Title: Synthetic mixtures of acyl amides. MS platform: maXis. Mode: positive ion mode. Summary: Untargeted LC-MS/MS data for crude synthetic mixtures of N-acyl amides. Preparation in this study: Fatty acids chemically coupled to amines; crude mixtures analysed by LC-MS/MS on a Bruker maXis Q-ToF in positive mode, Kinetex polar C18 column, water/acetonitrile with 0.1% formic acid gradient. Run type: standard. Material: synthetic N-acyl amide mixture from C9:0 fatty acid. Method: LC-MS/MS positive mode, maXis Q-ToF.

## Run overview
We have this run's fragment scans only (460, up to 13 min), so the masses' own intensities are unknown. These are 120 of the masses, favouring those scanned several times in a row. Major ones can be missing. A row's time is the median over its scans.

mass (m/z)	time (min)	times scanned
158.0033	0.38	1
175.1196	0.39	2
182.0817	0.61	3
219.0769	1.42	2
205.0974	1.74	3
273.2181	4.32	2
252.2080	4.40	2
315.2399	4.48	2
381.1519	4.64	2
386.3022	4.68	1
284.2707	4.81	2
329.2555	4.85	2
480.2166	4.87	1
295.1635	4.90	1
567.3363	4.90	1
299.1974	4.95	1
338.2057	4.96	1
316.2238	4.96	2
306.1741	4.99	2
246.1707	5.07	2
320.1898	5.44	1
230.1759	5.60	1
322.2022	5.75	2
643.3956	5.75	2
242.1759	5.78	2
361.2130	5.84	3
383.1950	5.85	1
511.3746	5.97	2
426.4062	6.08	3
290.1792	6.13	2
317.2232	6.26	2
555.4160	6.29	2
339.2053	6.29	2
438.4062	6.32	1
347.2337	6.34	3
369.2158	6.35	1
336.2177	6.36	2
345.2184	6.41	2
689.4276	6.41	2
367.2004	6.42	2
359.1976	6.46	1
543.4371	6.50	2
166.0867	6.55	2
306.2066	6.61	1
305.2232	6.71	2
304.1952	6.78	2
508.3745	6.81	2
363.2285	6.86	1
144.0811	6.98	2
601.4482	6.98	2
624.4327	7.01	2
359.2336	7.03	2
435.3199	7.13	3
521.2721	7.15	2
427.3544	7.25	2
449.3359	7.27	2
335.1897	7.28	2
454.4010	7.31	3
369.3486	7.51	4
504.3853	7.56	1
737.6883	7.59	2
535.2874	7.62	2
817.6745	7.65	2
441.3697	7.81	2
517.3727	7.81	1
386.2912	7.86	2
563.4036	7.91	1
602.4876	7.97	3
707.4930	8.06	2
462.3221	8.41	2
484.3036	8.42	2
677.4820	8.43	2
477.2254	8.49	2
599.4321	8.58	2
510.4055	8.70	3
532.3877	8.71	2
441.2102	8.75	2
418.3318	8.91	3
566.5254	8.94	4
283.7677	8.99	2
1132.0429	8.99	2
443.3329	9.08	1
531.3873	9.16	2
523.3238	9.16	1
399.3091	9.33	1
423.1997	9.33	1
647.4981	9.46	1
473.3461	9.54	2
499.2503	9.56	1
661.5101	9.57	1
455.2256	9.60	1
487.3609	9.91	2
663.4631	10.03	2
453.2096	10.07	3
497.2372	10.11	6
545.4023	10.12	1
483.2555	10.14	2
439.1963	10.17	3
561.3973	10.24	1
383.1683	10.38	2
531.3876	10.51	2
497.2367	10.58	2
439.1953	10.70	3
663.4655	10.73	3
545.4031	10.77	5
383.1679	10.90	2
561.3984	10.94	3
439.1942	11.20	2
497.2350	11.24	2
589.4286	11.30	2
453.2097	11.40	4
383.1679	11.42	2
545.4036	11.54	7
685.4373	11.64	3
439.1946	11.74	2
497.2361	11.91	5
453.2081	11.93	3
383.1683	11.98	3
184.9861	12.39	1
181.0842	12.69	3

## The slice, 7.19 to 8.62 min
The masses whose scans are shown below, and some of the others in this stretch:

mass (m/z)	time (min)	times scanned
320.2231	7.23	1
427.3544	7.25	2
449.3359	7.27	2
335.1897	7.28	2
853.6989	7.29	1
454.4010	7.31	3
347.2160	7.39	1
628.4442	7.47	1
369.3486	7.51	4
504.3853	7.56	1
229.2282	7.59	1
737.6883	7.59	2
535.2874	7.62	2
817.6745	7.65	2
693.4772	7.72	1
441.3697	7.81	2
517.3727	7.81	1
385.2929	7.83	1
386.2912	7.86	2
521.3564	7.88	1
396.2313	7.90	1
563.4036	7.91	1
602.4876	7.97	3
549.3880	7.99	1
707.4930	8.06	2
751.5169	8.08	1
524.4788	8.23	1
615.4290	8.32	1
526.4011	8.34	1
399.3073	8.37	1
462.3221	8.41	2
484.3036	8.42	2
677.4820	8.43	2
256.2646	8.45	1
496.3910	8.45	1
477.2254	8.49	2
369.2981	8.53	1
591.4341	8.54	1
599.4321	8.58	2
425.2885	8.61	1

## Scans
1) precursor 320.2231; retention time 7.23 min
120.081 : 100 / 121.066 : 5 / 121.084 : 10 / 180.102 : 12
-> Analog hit: Phe-C9:0 | CCCCCCCCC(=O)NC(Cc1ccccc1)C(=O)O | [M+H]+ | delta +14.0157 | +CH2. So [M+H]+ of C19H29NO3. Likely change: one more CH2 (methylated form or homolog).
Fragment ions: 180.102 = C10H14NO2+ (loss of C9H16O); 121.066 = C8H9O+ (loss of C11H21NO2); 120.081 = C8H10N+

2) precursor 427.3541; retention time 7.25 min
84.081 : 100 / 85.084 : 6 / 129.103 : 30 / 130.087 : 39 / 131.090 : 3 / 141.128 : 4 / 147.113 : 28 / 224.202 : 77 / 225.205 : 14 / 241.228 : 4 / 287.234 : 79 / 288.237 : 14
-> Ion formula C24H47N2O4+; adduct and structure open. Likely class: Carboxylic acids and derivatives.
Fragment ions: 287.234 = C15H31N2O3+ (loss of C9H16O); 224.202 = C14H26NO+; 147.113 = C6H15N2O2+; 141.128 = C9H17O+; 130.087 = C6H12NO2+; 129.103 = C6H13N2O+; 84.081 = C5H10N+

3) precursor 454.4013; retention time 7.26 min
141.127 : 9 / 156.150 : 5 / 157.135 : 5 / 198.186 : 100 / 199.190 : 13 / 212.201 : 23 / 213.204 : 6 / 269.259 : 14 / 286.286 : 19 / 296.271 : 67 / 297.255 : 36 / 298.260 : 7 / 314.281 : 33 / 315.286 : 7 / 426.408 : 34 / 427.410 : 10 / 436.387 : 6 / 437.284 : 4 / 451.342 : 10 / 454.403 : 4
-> Likely formula C26H51N3O3 ([M+H]+, ion C26H52N3O3+).
Fragment ions: 454.403 = precursor; 426.408 = C25H52N3O2+ (loss of CO); 314.281 = C17H36N3O2+ (loss of C9H16O); 297.255 = C17H33N2O2+ (loss of C9H19NO); 296.271 = C17H34N3O+ (loss of C9H18O2); 286.286 = C16H36N3O+ (loss of C10H16O2); 269.259 = C16H33N2O+ (loss of C10H19NO2); 212.201 = C13H26NO+; 198.186 = C12H24NO+; 156.150 = C8H18N3+; 141.127 = C9H17O+
Possible structures for C26H51N3O3 [M+H]+ (probability): 0.13 CCCCCCCCC(=O)NCCCCN(CCCNC=O)C(=O)CCCCCCCC (in silico); 0.87 not listed

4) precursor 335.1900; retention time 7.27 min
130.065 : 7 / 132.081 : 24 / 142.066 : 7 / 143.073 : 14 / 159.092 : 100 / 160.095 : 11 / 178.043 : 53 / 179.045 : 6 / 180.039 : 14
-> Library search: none. No confident formula. Fragments with one fitting formula: 159.092 C10H11N2+, 142.066 C10H8N+, 132.081 C9H10N+, 130.065 C9H8N+. Often a marker: 159.092 (tryptophan immonium); isomers are possible.

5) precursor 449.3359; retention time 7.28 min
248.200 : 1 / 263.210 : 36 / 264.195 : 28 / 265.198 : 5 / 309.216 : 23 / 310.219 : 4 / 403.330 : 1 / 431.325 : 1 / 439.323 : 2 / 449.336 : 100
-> Likely formula C24H46N2O4 ([M+Na]+, ion C24H46N2NaO4+). Likely class: Carboxylic acids and derivatives.
Fragment ions: 449.336 = precursor; 309.216 = C15H30N2NaO3+ (loss of C9H16O); 263.210 = C14H28N2NaO+ (loss of C10H18O3)
Possible structures for C24H46N2O4 [M+Na]+ (probability): 0.14 CCCCCCCCC(=O)NCCCCC(NC(=O)CCCCCCCC)C(=O)O (in silico); 0.07 2,2-bis(nonanoylamino)hexanoic acid, CCCCCCCCC(=O)NC(CCCC)(NC(=O)CCCCCCCC)C(=O)O; 0.79 not listed

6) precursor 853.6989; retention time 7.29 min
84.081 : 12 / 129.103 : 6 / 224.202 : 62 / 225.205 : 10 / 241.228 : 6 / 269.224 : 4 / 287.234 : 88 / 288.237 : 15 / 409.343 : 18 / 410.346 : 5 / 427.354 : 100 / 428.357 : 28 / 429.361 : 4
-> Elutes with scan 5, and the two masses fit one molecule, C24H46N2O4, as [M+Na]+ there and [2M+H]+ here. Without that clue: Possibly a dimer of the ion at 427.354. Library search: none. No confident formula. Fragments with one fitting formula: 129.103 C6H13N2O+, 84.081 C5H10N+.

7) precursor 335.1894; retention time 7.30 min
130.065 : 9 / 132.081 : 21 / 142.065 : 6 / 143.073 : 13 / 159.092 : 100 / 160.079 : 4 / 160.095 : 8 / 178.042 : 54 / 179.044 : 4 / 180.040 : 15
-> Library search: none. Candidate ion formulas, none certain: C19H28ClN2O+ 0.28. Fragments with one fitting formula: 159.092 C10H11N2+, 132.081 C9H10N+, 130.065 C9H8N+. Often a marker: 159.092 (tryptophan immonium); isomers are possible.

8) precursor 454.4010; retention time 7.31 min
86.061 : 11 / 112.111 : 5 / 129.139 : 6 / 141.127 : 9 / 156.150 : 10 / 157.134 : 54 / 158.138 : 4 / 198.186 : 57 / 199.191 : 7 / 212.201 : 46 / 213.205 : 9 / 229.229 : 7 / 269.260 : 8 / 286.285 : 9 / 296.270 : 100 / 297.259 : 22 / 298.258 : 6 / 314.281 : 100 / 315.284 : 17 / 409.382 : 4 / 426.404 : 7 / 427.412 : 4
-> Likely formula C26H51N3O3 ([M+H]+, ion C26H52N3O3+).
Fragment ions: 314.281 = C17H36N3O2+ (loss of C9H16O); 296.270 = C17H34N3O+ (loss of C9H18O2); 269.260 = C16H33N2O+ (loss of C10H19NO2); 229.229 = C13H29N2O+; 212.201 = C13H26NO+; 198.186 = C12H24NO+; 157.134 = C8H17N2O+; 156.150 = C8H18N3+; 141.127 = C9H17O+; 129.139 = C7H17N2+; 86.061 = C4H8NO+
Possible structures for C26H51N3O3 [M+H]+ (probability): 0.13 CCCCCCCCC(=O)NCCCCN(CCCNC=O)C(=O)CCCCCCCC (in silico); 0.87 not listed

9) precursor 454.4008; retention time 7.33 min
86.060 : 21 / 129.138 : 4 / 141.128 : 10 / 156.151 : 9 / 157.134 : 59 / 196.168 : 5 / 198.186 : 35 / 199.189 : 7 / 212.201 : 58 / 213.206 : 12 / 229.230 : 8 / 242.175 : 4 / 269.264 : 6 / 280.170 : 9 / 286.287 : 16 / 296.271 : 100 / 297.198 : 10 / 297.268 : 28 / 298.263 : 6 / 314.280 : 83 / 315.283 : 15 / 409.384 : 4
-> Likely formula C26H51N3O3 ([M+H]+, ion C26H52N3O3+).
Fragment ions: 314.280 = C17H36N3O2+ (loss of C9H16O); 296.271 = C17H34N3O+ (loss of C9H18O2); 286.287 = C16H36N3O+ (loss of C10H16O2); 242.175 = C13H24NO3+; 212.201 = C13H26NO+; 198.186 = C12H24NO+; 157.134 = C8H17N2O+; 141.128 = C9H17O+; 86.060 = C4H8NO+
Possible structures for C26H51N3O3 [M+H]+ (probability): 0.13 CCCCCCCCC(=O)NCCCCN(CCCNC=O)C(=O)CCCCCCCC (in silico); 0.87 not listed

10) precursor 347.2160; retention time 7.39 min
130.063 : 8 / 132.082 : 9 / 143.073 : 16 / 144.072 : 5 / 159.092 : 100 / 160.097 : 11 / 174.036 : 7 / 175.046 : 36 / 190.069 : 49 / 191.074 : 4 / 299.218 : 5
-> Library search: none. Candidate ion formulas, none certain: C20H31N2OS+ 0.42. Fragments with one fitting formula: 159.092 C10H11N2+. Often a marker: 159.092 (tryptophan immonium); isomers are possible.

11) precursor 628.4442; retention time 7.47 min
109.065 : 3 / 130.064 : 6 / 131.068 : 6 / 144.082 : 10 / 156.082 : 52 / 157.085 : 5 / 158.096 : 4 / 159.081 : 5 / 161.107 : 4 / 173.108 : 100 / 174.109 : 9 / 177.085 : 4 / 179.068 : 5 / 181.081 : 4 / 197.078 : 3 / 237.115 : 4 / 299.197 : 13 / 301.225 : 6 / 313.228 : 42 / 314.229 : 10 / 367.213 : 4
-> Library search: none. No confident formula. Fragments with one fitting formula: 173.108 C11H13N2+, 156.082 C11H10N+.

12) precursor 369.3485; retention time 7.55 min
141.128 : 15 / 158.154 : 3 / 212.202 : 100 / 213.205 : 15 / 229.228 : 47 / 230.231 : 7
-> Likely formula C22H44N2O2 ([M+H]+, ion C22H45N2O2+). Likely class: Fatty Acyls.
Fragment ions: 229.228 = C13H29N2O+ (loss of C9H16O); 212.202 = C13H26NO+ (loss of C9H19NO); 141.128 = C9H17O+
Possible structures for C22H44N2O2 [M+H]+ (probability): 0.45 N-[4-(nonanoylamino)butyl]nonanamide, CCCCCCCCC(=O)NCCCCNC(=O)CCCCCCCC; 0.55 not listed

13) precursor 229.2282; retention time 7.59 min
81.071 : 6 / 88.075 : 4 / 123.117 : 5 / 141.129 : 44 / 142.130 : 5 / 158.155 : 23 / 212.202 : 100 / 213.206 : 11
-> Ion formula C13H29N2O+; adduct and structure open. Likely class: Carboximidic acids and derivatives.
Fragment ions: 212.202 = C13H26NO+ (loss of NH3); 158.155 = C9H20NO+ (loss of C4H9N); 141.129 = C9H17O+ (loss of C4H12N2); 123.117 = C9H15+; 88.075 = C4H10NO+ (loss of C9H19N)

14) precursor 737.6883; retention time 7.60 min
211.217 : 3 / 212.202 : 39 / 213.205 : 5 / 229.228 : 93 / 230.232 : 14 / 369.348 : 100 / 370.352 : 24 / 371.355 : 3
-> Comes out with scan 12, and the two masses fit one molecule, C22H44N2O2, as [M+H]+ there and [2M+H]+ here. That would make the ion C44H89N4O4+.
Fragment ions: 369.348 = C22H45N2O2+; 229.228 = C13H29N2O+; 212.202 = C13H26NO+

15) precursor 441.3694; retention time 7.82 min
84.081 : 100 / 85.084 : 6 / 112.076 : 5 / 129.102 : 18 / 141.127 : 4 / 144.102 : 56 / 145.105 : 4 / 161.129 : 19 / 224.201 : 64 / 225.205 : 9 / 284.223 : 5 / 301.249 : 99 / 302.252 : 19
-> Likely formula C25H48N2O4 ([M+H]+, ion C25H49N2O4+). Likely class: Carboxylic acids and derivatives.
Fragment ions: 301.249 = C16H33N2O3+ (loss of C9H16O); 284.223 = C16H30NO3+ (loss of C9H19NO); 224.201 = C14H26NO+; 161.129 = C7H17N2O2+; 144.102 = C7H14NO2+; 129.102 = C6H13N2O+; 112.076 = C6H10NO+; 84.081 = C5H10N+

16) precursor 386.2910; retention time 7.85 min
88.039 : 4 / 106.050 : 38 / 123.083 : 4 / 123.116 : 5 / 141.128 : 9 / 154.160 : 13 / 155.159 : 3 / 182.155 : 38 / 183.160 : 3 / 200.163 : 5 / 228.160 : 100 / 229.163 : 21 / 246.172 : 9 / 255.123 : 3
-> Likely N-Palmitoyl glutamic acid, CCCCCCCCCCCCCCCC(=O)NC(CCC(=O)O)C(=O)O or a close isomer (C21H39NO5, [M+H]+).
Fragment ions: 246.172 = C12H24NO4+ (loss of C9H16O); 228.160 = C12H22NO3+ (loss of C9H18O2); 182.155 = C11H20NO+; 154.160 = C10H20N+; 141.128 = C9H17O+; 106.050 = C3H8NO3+

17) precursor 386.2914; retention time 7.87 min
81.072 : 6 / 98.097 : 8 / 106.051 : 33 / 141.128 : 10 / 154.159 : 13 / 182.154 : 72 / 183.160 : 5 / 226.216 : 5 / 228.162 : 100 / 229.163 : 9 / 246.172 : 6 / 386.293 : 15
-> Likely formula C21H39NO5 ([M+H]+, ion C21H40NO5+). Likely class: Carboxylic acids and derivatives. This scan alone may not settle the call.
Fragment ions: 386.293 = precursor; 182.154 = C11H20NO+; 154.159 = C10H20N+; 141.128 = C9H17O+; 106.051 = C3H8NO3+; 98.097 = C6H12N+

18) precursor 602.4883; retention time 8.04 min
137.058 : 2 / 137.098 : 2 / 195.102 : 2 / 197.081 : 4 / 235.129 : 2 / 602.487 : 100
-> Tentative composition C34H65N3NaO4+. This ion alone may not settle the call.
Fragment ions: 602.487 = precursor; 197.081 = C10H13O4+; 195.102 = C11H15O3+; 137.058 = C6H10NaO2+

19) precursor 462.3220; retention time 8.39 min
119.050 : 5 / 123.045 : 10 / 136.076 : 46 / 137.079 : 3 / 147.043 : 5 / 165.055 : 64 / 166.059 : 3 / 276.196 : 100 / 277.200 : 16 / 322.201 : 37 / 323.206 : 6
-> Likely formula C27H43NO5 ([M+H]+, ion C27H44NO5+). Likely class: Carboxylic acids and derivatives.
Fragment ions: 322.201 = C18H28NO4+ (loss of C9H16O); 276.196 = C17H26NO2+ (loss of C10H18O3); 165.055 = C9H9O3+; 136.076 = C8H10NO+; 123.045 = C7H7O2+; 119.050 = C8H7O+
Possible structures for C27H43NO5 [M+H]+ (probability): 0.07 CCCCCCCCC(=O)N(C(=O)CCCCCCCC)C(Cc1ccc(O)cc1)C(=O)O (in silico); 0.03 CCCCCCCCC(=O)NC(Cc1ccc(OC(=O)CCCCCCCC)cc1)C(=O)O (in silico); 0.90 not listed

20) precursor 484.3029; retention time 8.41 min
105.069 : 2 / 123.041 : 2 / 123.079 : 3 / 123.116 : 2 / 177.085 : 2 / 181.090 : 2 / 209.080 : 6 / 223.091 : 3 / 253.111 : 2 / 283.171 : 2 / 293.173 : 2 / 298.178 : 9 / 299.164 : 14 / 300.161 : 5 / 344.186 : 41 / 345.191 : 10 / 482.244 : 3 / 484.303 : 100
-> Elutes with scan 19, and together they fit one molecule, C27H43NO5, as [M+H]+ there and [M+Na]+ here. The ion is then C27H43NNaO5+.
Fragment ions: 484.303 = precursor; 344.186 = C20H26NO4+; 300.161 = C18H22NO3+; 299.164 = C19H23O3+; 298.178 = C17H25NNaO2+ (loss of C10H18O3); 293.173 = C15H26NaO4+ (loss of C12H17NO); 209.080 = C9H14NaO4+; 123.116 = C9H15+; 123.079 = C6H12NaO+

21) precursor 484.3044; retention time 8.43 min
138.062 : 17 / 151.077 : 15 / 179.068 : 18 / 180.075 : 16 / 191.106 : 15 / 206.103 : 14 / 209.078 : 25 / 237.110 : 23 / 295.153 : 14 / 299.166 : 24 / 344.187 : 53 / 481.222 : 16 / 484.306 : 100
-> Elutes with scan 19, and together they fit one molecule, C27H43NO5, as [M+H]+ there and [M+Na]+ here. That would make the ion C27H43NNaO5+.
Fragment ions: 484.306 = precursor; 344.187 = C20H26NO4+; 299.166 = C19H23O3+; 295.153 = C14H24NaO5+ (loss of C13H19N); 237.110 = C11H18NaO4+; 206.103 = C8H16NO5+; 179.068 = C8H12NaO3+

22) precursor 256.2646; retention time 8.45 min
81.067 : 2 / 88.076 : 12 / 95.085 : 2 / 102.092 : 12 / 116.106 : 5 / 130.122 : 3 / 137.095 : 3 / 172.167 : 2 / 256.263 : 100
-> [M+H]+ of C16H33NO; a weak lead is amylamine-C11:0, CCCCCCCCCCC(=O)NCCCCC or something close to it. Likely class: Fatty Acyls. This scan alone may not settle the call.
Fragment ions: 256.263 = precursor; 130.122 = C7H16NO+ (loss of C9H18); 102.092 = C5H12NO+ (loss of C11H22); 95.085 = C7H11+; 88.076 = C4H10NO+ (loss of C12H24)

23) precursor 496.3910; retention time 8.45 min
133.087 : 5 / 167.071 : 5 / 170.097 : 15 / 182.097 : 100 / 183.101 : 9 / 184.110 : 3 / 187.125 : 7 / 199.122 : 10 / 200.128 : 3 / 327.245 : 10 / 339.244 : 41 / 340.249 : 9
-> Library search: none. Candidate ion formulas, none certain: C31H50N3O2+ 0.39. Fragments with one fitting formula: 170.097 C12H12N+.

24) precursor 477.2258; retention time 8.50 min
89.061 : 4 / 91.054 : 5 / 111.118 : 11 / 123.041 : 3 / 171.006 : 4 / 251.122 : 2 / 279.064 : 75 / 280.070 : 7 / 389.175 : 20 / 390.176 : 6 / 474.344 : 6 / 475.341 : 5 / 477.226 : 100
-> [M+Na]+ of C27H34O6; a weak lead is CC(C)C(=O)OCC(C)(C)C(OC(=O)c1ccccc1C(=O)OCc1ccccc1)C(C)C or something close to it. Likely class: Benzene and substituted derivatives.
Fragment ions: 477.226 = precursor; 389.175 = C25H25O4+; 279.064 = C15H12NaO4+ (loss of C12H22O2); 111.118 = C8H15+; 91.054 = C7H7+

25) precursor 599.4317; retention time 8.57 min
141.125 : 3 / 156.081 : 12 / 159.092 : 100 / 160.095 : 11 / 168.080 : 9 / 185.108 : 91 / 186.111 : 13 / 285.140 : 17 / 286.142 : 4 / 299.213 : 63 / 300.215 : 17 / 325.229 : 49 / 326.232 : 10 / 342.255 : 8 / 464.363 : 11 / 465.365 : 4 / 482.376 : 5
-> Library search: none. No confident formula. Fragments with one fitting formula: 159.092 C10H11N2+, 156.081 C11H10N+. Often a marker: 159.092 (tryptophan immonium); isomers are possible.

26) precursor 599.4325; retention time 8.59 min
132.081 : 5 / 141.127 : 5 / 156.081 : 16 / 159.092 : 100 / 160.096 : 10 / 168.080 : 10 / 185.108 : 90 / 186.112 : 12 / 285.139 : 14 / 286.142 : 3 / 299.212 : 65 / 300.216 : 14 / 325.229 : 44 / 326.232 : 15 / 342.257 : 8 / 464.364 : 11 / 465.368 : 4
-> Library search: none. No confident formula. Fragments with one fitting formula: 159.092 C10H11N2+, 156.081 C11H10N+, 132.081 C9H10N+. Often a marker: 159.092 (tryptophan immonium); isomers are possible.

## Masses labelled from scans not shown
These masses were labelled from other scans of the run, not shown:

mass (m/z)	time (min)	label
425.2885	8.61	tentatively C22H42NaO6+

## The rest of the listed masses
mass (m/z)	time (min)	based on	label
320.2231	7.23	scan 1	probably C19H29NO3 [M+H]+
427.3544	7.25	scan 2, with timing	probably [M+H]+ of the molecule that gives 449.3359 (C24H46N2O4)
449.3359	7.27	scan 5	probably C24H46N2O4 [M+Na]+
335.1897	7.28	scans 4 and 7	unknown
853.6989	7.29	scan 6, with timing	probably [2M+H]+ of the molecule that gives 449.3359 (C24H46N2O4)
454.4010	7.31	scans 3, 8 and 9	probably C26H51N3O3 [M+H]+
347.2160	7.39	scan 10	unknown
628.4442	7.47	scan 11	unknown
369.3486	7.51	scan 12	probably C22H44N2O2 [M+H]+
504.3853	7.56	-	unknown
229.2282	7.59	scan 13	C13H29N2O+
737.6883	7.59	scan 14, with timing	probably [2M+H]+ of the molecule that gives 369.3486 (C22H44N2O2)
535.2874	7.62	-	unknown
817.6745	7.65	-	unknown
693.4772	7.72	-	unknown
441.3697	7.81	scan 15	probably C25H48N2O4 [M+H]+
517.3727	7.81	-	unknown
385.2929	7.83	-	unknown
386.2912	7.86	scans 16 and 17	likely N-Palmitoyl glutamic acid or an isomer, C21H39NO5 [M+H]+
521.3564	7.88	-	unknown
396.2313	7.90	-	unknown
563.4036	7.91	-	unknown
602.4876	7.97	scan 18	tentatively C34H65N3NaO4+
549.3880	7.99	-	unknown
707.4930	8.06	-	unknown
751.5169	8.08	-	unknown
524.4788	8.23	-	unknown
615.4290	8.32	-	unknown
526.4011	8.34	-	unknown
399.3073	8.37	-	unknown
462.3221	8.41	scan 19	probably C27H43NO5 [M+H]+
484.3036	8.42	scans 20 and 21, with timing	probably [M+Na]+ of the molecule that gives 462.3221 (C27H43NO5)
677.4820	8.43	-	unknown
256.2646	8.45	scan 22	tentatively amylamine-C11:0 or an isomer, C16H33NO [M+H]+
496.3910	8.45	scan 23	unknown
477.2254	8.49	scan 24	tentatively CC(C)C(=O)OCC(C)(C)C(OC(=O)c1ccccc1C(=O)OCc1ccccc1)C(C)C or an isomer, C27H34O6 [M+Na]+, usually a lab contaminant
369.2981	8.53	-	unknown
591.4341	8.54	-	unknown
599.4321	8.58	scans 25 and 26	unknown

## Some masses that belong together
- At 7.27 min, 3 masses probably come from one molecule, C24H46N2O4: 449.3359 [M+Na]+, 427.3544 [M+H]+ and 853.6989 [2M+H]+.
- At 7.51 min, 2 masses probably come from one molecule, C22H44N2O2: 369.3486 [M+H]+ and 737.6883 [2M+H]+.
- At 8.41 min, 2 masses probably come from one molecule, C27H43NO5: 462.3221 [M+H]+ and 484.3036 [M+Na]+.